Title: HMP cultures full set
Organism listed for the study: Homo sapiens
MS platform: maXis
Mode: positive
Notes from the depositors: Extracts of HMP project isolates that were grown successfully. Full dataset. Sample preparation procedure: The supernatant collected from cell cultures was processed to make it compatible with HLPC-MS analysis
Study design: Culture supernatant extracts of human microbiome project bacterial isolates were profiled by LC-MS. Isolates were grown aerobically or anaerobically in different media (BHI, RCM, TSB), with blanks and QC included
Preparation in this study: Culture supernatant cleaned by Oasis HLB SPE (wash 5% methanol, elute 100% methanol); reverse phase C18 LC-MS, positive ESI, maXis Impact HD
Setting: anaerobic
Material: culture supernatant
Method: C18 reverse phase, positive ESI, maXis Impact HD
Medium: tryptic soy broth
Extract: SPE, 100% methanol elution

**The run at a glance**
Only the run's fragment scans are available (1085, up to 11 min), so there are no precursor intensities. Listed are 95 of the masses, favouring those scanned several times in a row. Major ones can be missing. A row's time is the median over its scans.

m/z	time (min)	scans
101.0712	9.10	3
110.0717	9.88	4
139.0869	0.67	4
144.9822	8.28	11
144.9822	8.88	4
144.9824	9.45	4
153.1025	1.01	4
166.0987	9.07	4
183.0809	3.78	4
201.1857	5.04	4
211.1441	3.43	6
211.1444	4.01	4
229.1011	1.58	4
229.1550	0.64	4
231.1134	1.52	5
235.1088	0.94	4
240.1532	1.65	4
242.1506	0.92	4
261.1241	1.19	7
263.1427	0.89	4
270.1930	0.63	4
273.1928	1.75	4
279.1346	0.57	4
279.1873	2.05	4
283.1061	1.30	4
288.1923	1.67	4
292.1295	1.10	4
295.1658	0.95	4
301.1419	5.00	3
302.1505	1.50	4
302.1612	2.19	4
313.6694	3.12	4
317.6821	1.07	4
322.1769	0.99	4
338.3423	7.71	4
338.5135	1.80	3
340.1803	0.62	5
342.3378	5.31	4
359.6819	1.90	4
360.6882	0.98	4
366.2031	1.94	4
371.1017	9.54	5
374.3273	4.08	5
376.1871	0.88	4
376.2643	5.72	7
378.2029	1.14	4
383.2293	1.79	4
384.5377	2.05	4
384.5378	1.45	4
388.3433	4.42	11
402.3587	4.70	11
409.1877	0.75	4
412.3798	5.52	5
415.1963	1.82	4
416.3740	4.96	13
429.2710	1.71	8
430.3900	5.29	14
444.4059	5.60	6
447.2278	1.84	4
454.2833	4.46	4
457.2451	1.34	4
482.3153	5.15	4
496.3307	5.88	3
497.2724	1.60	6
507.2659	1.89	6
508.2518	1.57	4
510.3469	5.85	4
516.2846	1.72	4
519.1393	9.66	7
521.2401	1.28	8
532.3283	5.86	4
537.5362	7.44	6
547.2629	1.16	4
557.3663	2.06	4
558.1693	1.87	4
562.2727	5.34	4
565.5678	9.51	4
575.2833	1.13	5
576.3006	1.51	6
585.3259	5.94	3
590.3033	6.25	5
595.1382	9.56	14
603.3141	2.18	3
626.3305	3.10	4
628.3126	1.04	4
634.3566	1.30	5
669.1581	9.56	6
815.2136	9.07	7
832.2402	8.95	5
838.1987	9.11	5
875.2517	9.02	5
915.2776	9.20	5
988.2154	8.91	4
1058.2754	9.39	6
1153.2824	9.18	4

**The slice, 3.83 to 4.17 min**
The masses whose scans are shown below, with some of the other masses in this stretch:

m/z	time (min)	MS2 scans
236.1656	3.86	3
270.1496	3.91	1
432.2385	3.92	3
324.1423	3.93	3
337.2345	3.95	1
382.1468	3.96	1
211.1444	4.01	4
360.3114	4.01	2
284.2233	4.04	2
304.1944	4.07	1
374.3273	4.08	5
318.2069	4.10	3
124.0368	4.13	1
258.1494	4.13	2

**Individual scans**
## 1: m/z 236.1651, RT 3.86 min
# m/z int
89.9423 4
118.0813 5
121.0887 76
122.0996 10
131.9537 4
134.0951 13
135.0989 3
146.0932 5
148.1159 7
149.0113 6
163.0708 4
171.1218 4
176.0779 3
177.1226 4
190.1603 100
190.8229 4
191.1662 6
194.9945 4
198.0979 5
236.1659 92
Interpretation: Ion C14H22NO2+, likely [M+H]+ of C14H21NO2; structure open. Estimated probability 0.86. Likely class: Carboxylic acids and derivatives. This scan alone may not settle the call.
Peak assignments: 121.0887 C8H11N+•; 190.1603 C13H20N+ (CH2O2 lost); 236.1659 C14H22NO2+ precursor

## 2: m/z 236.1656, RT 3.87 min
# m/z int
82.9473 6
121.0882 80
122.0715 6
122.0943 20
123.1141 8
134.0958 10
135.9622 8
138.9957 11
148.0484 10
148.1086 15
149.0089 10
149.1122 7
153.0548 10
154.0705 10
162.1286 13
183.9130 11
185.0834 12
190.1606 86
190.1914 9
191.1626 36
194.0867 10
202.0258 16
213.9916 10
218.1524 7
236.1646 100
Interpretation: Ion C14H22NO2+, likely [M+H]+ of C14H21NO2; structure open. Estimated probability 0.77. Likely class: Carboxylic acids and derivatives.
Structure candidates for C14H21NO2 [M+H]+, most likely first: 2-(4-ethylanilino)-4-methylpentanoic acid, CCc1ccc(NC(CC(C)C)C(=O)O)cc1 (13%); not listed (87%)
Peak assignments: 121.0882 C8H11N+•; 134.0958 C9H12N+ (C5H10O2 lost); 162.1286 C11H16N+ (C3H6O2 lost); 190.1606 C13H20N+ (CH2O2 lost); 236.1646 C14H22NO2+ precursor

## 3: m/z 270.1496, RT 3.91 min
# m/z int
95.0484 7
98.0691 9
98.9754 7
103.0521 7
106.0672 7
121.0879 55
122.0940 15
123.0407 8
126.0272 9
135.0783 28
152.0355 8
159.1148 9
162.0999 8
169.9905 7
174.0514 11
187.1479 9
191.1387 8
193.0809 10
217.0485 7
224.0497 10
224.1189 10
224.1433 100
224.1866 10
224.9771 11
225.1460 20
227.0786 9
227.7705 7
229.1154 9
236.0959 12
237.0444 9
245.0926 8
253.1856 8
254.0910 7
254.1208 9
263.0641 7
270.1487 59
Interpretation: Ion C17H20NO2+, likely [M+H]+ of C17H19NO2; structure open. Estimated probability 0.86.
Peak assignments: 95.0484 C6H7O+ (C11H13NO lost); 121.0879 C8H11N+•; 187.1479 C14H19+ (C3HNO2 lost); 224.1189 C16H16O+•; 224.1433 C16H18N+ (CH2O2 lost); 270.1487 C17H20NO2+ precursor

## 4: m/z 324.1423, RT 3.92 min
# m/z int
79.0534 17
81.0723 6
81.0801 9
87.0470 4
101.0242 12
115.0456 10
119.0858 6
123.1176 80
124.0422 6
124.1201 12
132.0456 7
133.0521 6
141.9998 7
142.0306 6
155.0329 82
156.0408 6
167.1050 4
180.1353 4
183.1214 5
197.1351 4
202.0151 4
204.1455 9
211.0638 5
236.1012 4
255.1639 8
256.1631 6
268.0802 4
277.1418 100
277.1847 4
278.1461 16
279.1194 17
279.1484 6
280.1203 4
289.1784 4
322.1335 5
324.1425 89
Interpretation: Ion C14H23NNaO6+, likely [M+Na]+ of C14H23NO6; structure open. Estimated probability 0.91. Likely class: Fatty Acyls.
Peak assignments: 79.0534 C6H7+; 101.0242 C4H5O3+; 119.0858 C9H11+; 123.1176 C9H15+; 132.0456 C8H6NO+; 167.1050 C8H16NaO2+ (C6H7NO4 lost); 279.1194 C13H20NaO5+ (CH3NO lost); 324.1425 C14H23NNaO6+ precursor

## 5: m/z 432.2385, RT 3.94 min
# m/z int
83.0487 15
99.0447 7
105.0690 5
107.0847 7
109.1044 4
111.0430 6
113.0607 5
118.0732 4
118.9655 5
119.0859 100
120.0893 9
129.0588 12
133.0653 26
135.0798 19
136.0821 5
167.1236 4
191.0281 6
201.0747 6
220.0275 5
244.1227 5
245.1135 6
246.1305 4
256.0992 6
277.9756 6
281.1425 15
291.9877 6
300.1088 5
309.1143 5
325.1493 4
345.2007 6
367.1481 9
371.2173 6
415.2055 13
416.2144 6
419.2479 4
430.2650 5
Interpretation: The ion is C24H34NO6+. Estimated probability 0.96.
Peak assignments: 83.0487 C5H7O+; 99.0447 C5H7O2+; 105.0690 C8H9+; 107.0847 C8H11+; 111.0430 C6H7O2+; 113.0607 C6H9O2+; 119.0859 C9H11+; 133.0653 C9H9O+; 135.0798 C9H11O+; 201.0747 C9H13O5+; 281.1425 C18H19NO2+•

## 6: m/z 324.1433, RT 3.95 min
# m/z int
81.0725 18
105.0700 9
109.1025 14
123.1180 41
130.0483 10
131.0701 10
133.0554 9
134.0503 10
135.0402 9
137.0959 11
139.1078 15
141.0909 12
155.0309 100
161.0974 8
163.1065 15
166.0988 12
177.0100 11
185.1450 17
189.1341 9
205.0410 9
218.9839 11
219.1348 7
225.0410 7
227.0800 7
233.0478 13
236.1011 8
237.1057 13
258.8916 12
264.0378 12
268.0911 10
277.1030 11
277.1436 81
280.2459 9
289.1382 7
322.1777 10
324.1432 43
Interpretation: Ion C14H23NNaO6+, likely [M+Na]+ of C14H23NO6; structure open. Estimated probability 0.89. Likely class: Fatty Acyls. This scan alone may not settle the call.
Peak assignments: 105.0700 C8H9+; 109.1025 C8H13+; 123.1180 C9H15+; 130.0483 C3H9NNaO3+ (C11H14O3 lost); 131.0701 C6H11O3+ (C8H12NNaO3 lost); 137.0959 C9H13O+ (C5H10NNaO5 lost); 141.0909 C8H13O2+ (C6H10NNaO4 lost); 155.0309 C5H8NaO4+ (C9H15NO2 lost); 161.0974 C11H13O+; 166.0988 C10H14O2+•; 219.1348 C12H20NaO2+ (C2H3NO4 lost); 277.1030 C13H18NaO5+ (CH5NO lost); 324.1432 C14H23NNaO6+ precursor

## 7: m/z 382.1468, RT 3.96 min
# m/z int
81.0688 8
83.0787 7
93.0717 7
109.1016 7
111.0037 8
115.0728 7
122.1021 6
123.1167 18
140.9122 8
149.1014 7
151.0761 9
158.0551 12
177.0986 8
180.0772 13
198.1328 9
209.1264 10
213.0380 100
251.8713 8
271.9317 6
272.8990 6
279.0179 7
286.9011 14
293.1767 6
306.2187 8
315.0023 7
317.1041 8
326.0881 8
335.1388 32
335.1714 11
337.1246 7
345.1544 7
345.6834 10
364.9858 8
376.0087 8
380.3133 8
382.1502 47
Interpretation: Low-mass fragments fit 123.1167 C9H15+, 109.1016 C8H13+.

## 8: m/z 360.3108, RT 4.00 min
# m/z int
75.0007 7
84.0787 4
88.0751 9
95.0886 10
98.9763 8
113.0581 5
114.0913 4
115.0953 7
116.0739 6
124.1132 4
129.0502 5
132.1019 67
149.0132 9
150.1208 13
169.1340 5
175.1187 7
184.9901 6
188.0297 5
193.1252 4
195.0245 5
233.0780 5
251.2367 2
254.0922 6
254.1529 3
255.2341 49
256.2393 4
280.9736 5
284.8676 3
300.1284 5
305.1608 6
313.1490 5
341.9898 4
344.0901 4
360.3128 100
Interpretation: Ion C20H42NO4+, likely [M+H]+ of C20H41NO4; structure open. Estimated probability 0.77.
Structure candidates, most likely first: 2-[bis(2-hydroxyethyl)amino]ethyl tetradecanoate, CCCCCCCCCCCCCC(=O)OCCN(CCO)CCO as [M+H]+ (19%); 6-oxo-6-tetradecan-7-yloxyhexanoic acid, CCCCCCCC(CCCCCC)OC(=O)CCCCC(=O)O as [M+NH4]+ (4%); not listed (77%)
Peak assignments: 88.0751 C4H10NO+; 114.0913 C6H12NO+; 124.1132 C8H14N+; 132.1019 C6H14NO2+; 255.2341 C16H31O2+ (C4H11NO2 lost); 360.3128 C20H42NO4+ precursor

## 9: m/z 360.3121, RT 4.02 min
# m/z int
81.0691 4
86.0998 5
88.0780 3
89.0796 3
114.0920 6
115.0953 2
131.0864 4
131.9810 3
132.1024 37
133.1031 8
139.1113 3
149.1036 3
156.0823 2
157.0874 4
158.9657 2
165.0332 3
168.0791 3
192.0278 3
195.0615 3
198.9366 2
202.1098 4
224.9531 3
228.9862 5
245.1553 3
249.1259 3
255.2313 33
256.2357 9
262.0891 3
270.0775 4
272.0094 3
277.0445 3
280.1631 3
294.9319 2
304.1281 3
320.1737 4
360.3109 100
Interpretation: Ion C20H42NO4+, likely [M+H]+ of C20H41NO4; structure open. This scan alone may not settle the call. Estimated probability 0.72.
Structure candidates, most likely first: 2-[bis(2-hydroxyethyl)amino]ethyl tetradecanoate, CCCCCCCCCCCCCC(=O)OCCN(CCO)CCO as [M+H]+ (14%); 6-oxo-6-tetradecan-7-yloxyhexanoic acid, CCCCCCCC(CCCCCC)OC(=O)CCCCC(=O)O as [M+NH4]+ (3%); not listed (83%)
Peak assignments: 81.0691 C6H9+; 114.0920 C6H12NO+; 131.0864 C10H11+; 132.1024 C6H14NO2+; 139.1113 C9H15O+; 255.2313 C16H31O2+ (C4H11NO2 lost); 360.3109 C20H42NO4+ precursor

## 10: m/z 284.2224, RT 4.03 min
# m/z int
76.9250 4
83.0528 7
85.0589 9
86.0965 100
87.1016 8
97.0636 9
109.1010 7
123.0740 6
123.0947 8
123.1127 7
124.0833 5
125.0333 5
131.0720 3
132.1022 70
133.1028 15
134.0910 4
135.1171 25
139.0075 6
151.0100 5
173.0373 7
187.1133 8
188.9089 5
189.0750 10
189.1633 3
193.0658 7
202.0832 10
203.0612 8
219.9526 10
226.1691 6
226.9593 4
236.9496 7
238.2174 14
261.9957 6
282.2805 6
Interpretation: Ion C16H30NO3+, likely [M+H]+ of C16H29NO3; structure open. Estimated probability 0.83. Likely class: Carboxylic acids and derivatives.
Peak assignments: 86.0965 C5H12N+ (C11H18O3 lost); 109.1010 C8H13+ (C8H17NO3 lost); 132.1022 C6H14NO2+ (C10H16O lost); 135.1171 C10H15+ (C6H15NO3 lost); 238.2174 C15H28NO+ (CH2O2 lost)

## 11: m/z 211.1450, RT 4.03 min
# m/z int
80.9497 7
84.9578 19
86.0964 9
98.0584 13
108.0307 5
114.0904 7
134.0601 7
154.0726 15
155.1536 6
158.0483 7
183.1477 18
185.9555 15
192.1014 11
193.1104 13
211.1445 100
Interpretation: The ion is C11H19N2O2+. This scan alone may not settle the call.

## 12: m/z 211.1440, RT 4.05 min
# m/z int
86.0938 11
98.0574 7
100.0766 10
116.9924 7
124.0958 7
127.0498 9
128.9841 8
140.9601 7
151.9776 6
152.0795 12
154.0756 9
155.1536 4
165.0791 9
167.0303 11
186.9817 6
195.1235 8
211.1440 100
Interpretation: Best ion formula, uncertain: C11H19N2O2+.

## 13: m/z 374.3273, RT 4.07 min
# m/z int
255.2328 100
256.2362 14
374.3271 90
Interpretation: [M]+ of C21H44NO4; a weak lead is bis(2-hydroxyethyl)-methyl-(2-tetradecanoyloxyethyl)azanium, CCCCCCCCCCCCCC(=O)OCC[N+](C)(CCO)CCO or something close to it. Estimated probability 0.60.
Peak assignments: 255.2328 C16H31O2+ (C5H13NO2 lost); 374.3271 C21H44NO4+ precursor

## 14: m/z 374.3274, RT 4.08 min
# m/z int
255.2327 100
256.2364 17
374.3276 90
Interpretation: [M]+ of C21H44NO4; probably bis(2-hydroxyethyl)-methyl-(2-tetradecanoyloxyethyl)azanium, CCCCCCCCCCCCCC(=O)OCC[N+](C)(CCO)CCO or a near isomer. Estimated probability 0.73.
Peak assignments: 255.2327 C16H31O2+ (C5H13NO2 lost); 374.3276 C21H44NO4+ precursor

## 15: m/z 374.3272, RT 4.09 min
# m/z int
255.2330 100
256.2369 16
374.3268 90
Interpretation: [M]+ of C21H44NO4; a weak lead is bis(2-hydroxyethyl)-methyl-(2-tetradecanoyloxyethyl)azanium, CCCCCCCCCCCCCC(=O)OCC[N+](C)(CCO)CCO or something close to it. Estimated probability 0.60.
Peak assignments: 255.2330 C16H31O2+ (C5H13NO2 lost); 374.3268 C21H44NO4+ precursor

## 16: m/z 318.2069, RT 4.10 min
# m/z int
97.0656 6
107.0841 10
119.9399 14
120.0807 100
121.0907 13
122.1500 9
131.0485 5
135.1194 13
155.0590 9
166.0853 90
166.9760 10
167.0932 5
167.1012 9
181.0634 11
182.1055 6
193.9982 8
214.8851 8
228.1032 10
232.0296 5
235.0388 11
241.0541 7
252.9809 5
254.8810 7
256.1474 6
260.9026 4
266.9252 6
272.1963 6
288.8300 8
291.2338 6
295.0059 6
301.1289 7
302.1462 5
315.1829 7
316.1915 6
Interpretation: The ion is C19H28NO3+. Estimated probability 1.00. Likely class: Carboxylic acids and derivatives.
Peak assignments: 97.0656 C6H9O+; 120.0807 C8H10N+ (C11H18O3 lost); 131.0485 C9H7O+ (C10H21NO2 lost); 166.0853 C9H12NO2+ (C10H16O lost)

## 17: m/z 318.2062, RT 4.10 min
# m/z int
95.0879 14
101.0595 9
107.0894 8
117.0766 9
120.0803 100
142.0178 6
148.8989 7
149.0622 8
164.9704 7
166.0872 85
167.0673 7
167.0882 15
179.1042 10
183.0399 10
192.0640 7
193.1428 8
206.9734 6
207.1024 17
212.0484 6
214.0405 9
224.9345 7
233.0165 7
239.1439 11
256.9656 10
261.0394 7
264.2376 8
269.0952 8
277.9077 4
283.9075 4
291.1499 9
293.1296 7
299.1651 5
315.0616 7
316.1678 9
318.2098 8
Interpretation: The ion is C19H28NO3+. Estimated probability 1.00. Likely class: Carboxylic acids and derivatives.
Peak assignments: 101.0595 C5H9O2+; 120.0803 C8H10N+ (C11H18O3 lost); 166.0872 C9H12NO2+ (C10H16O lost); 207.1024 C12H15O3+ (C7H13N lost); 239.1439 C17H19O+; 318.2098 C19H28NO3+ precursor

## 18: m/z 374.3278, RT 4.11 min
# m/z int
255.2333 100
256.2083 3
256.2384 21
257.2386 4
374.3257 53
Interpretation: Best ion formula, uncertain: C21H44NO4+. This scan alone may not settle the call. Estimated probability 0.77.
Peak assignments: 255.2333 C16H31O2+ (C5H13NO2 lost); 374.3257 C21H44NO4+ precursor

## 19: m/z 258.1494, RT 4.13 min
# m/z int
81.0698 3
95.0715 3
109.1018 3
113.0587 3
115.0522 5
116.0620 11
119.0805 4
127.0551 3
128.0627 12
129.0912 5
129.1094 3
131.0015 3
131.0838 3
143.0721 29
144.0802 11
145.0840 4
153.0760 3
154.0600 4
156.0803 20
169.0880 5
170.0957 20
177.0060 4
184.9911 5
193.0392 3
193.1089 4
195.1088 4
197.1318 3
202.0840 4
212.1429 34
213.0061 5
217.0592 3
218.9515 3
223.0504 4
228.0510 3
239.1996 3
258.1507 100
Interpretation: Ion C16H20NO2+, likely [M+H]+ of C16H19NO2; structure open. Estimated probability 0.92.
Structure candidates for C16H19NO2 [M+H]+, most likely first: 4-methyl-2-(naphthalen-2-ylamino)pentanoic acid, CC(C)CC(Nc1ccc2ccccc2c1)C(=O)O (14%); 2-(naphthalen-2-ylamino)hexanoic acid, CCCCC(Nc1ccc2ccccc2c1)C(=O)O (5%); not listed (81%)
Peak assignments: 81.0698 C6H9+ (C10H11NO2 lost); 109.1018 C8H13+ (C8H7NO2 lost); 113.0587 C6H9O2+ (C10H11N lost); 116.0620 C9H8+•; 127.0551 C10H7+ (C6H13NO2 lost); 128.0627 C10H8+•; 129.0912 C7H13O2+ (C9H7N lost); 143.0721 C10H9N+•; 144.0802 C10H10N+ (C6H10O2 lost); 156.0803 C11H10N+ (C5H10O2 lost); 169.0880 C12H11N+•; 170.0957 C12H12N+ (C4H8O2 lost); 193.1089 C11H15NO2+•; 197.1318 C15H17+ (CH3NO2 lost); 212.1429 C15H18N+ (CH2O2 lost); 258.1507 C16H20NO2+ precursor

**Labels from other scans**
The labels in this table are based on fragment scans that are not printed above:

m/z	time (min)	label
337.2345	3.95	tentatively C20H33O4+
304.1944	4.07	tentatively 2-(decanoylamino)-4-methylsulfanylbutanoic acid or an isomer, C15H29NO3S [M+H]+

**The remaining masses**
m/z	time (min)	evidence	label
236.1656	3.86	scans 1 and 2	probably C14H21NO2 [M+H]+
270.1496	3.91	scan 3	probably C17H19NO2 [M+H]+
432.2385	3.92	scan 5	C24H34NO6+
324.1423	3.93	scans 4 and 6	probably C14H23NO6 [M+Na]+
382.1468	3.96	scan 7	unlabelled
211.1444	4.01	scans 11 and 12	probably C11H19N2O2+
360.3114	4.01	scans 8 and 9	probably C20H41NO4 [M+H]+
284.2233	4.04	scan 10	probably C16H29NO3 [M+H]+
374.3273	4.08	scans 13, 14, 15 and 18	likely bis(2-hydroxyethyl)-methyl-(2-tetradecanoyloxyethyl)azanium or an isomer, C21H44NO4 [M]+, usually a lab contaminant
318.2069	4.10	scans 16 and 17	C19H28NO3+
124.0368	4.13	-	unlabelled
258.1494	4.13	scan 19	probably C16H19NO2 [M+H]+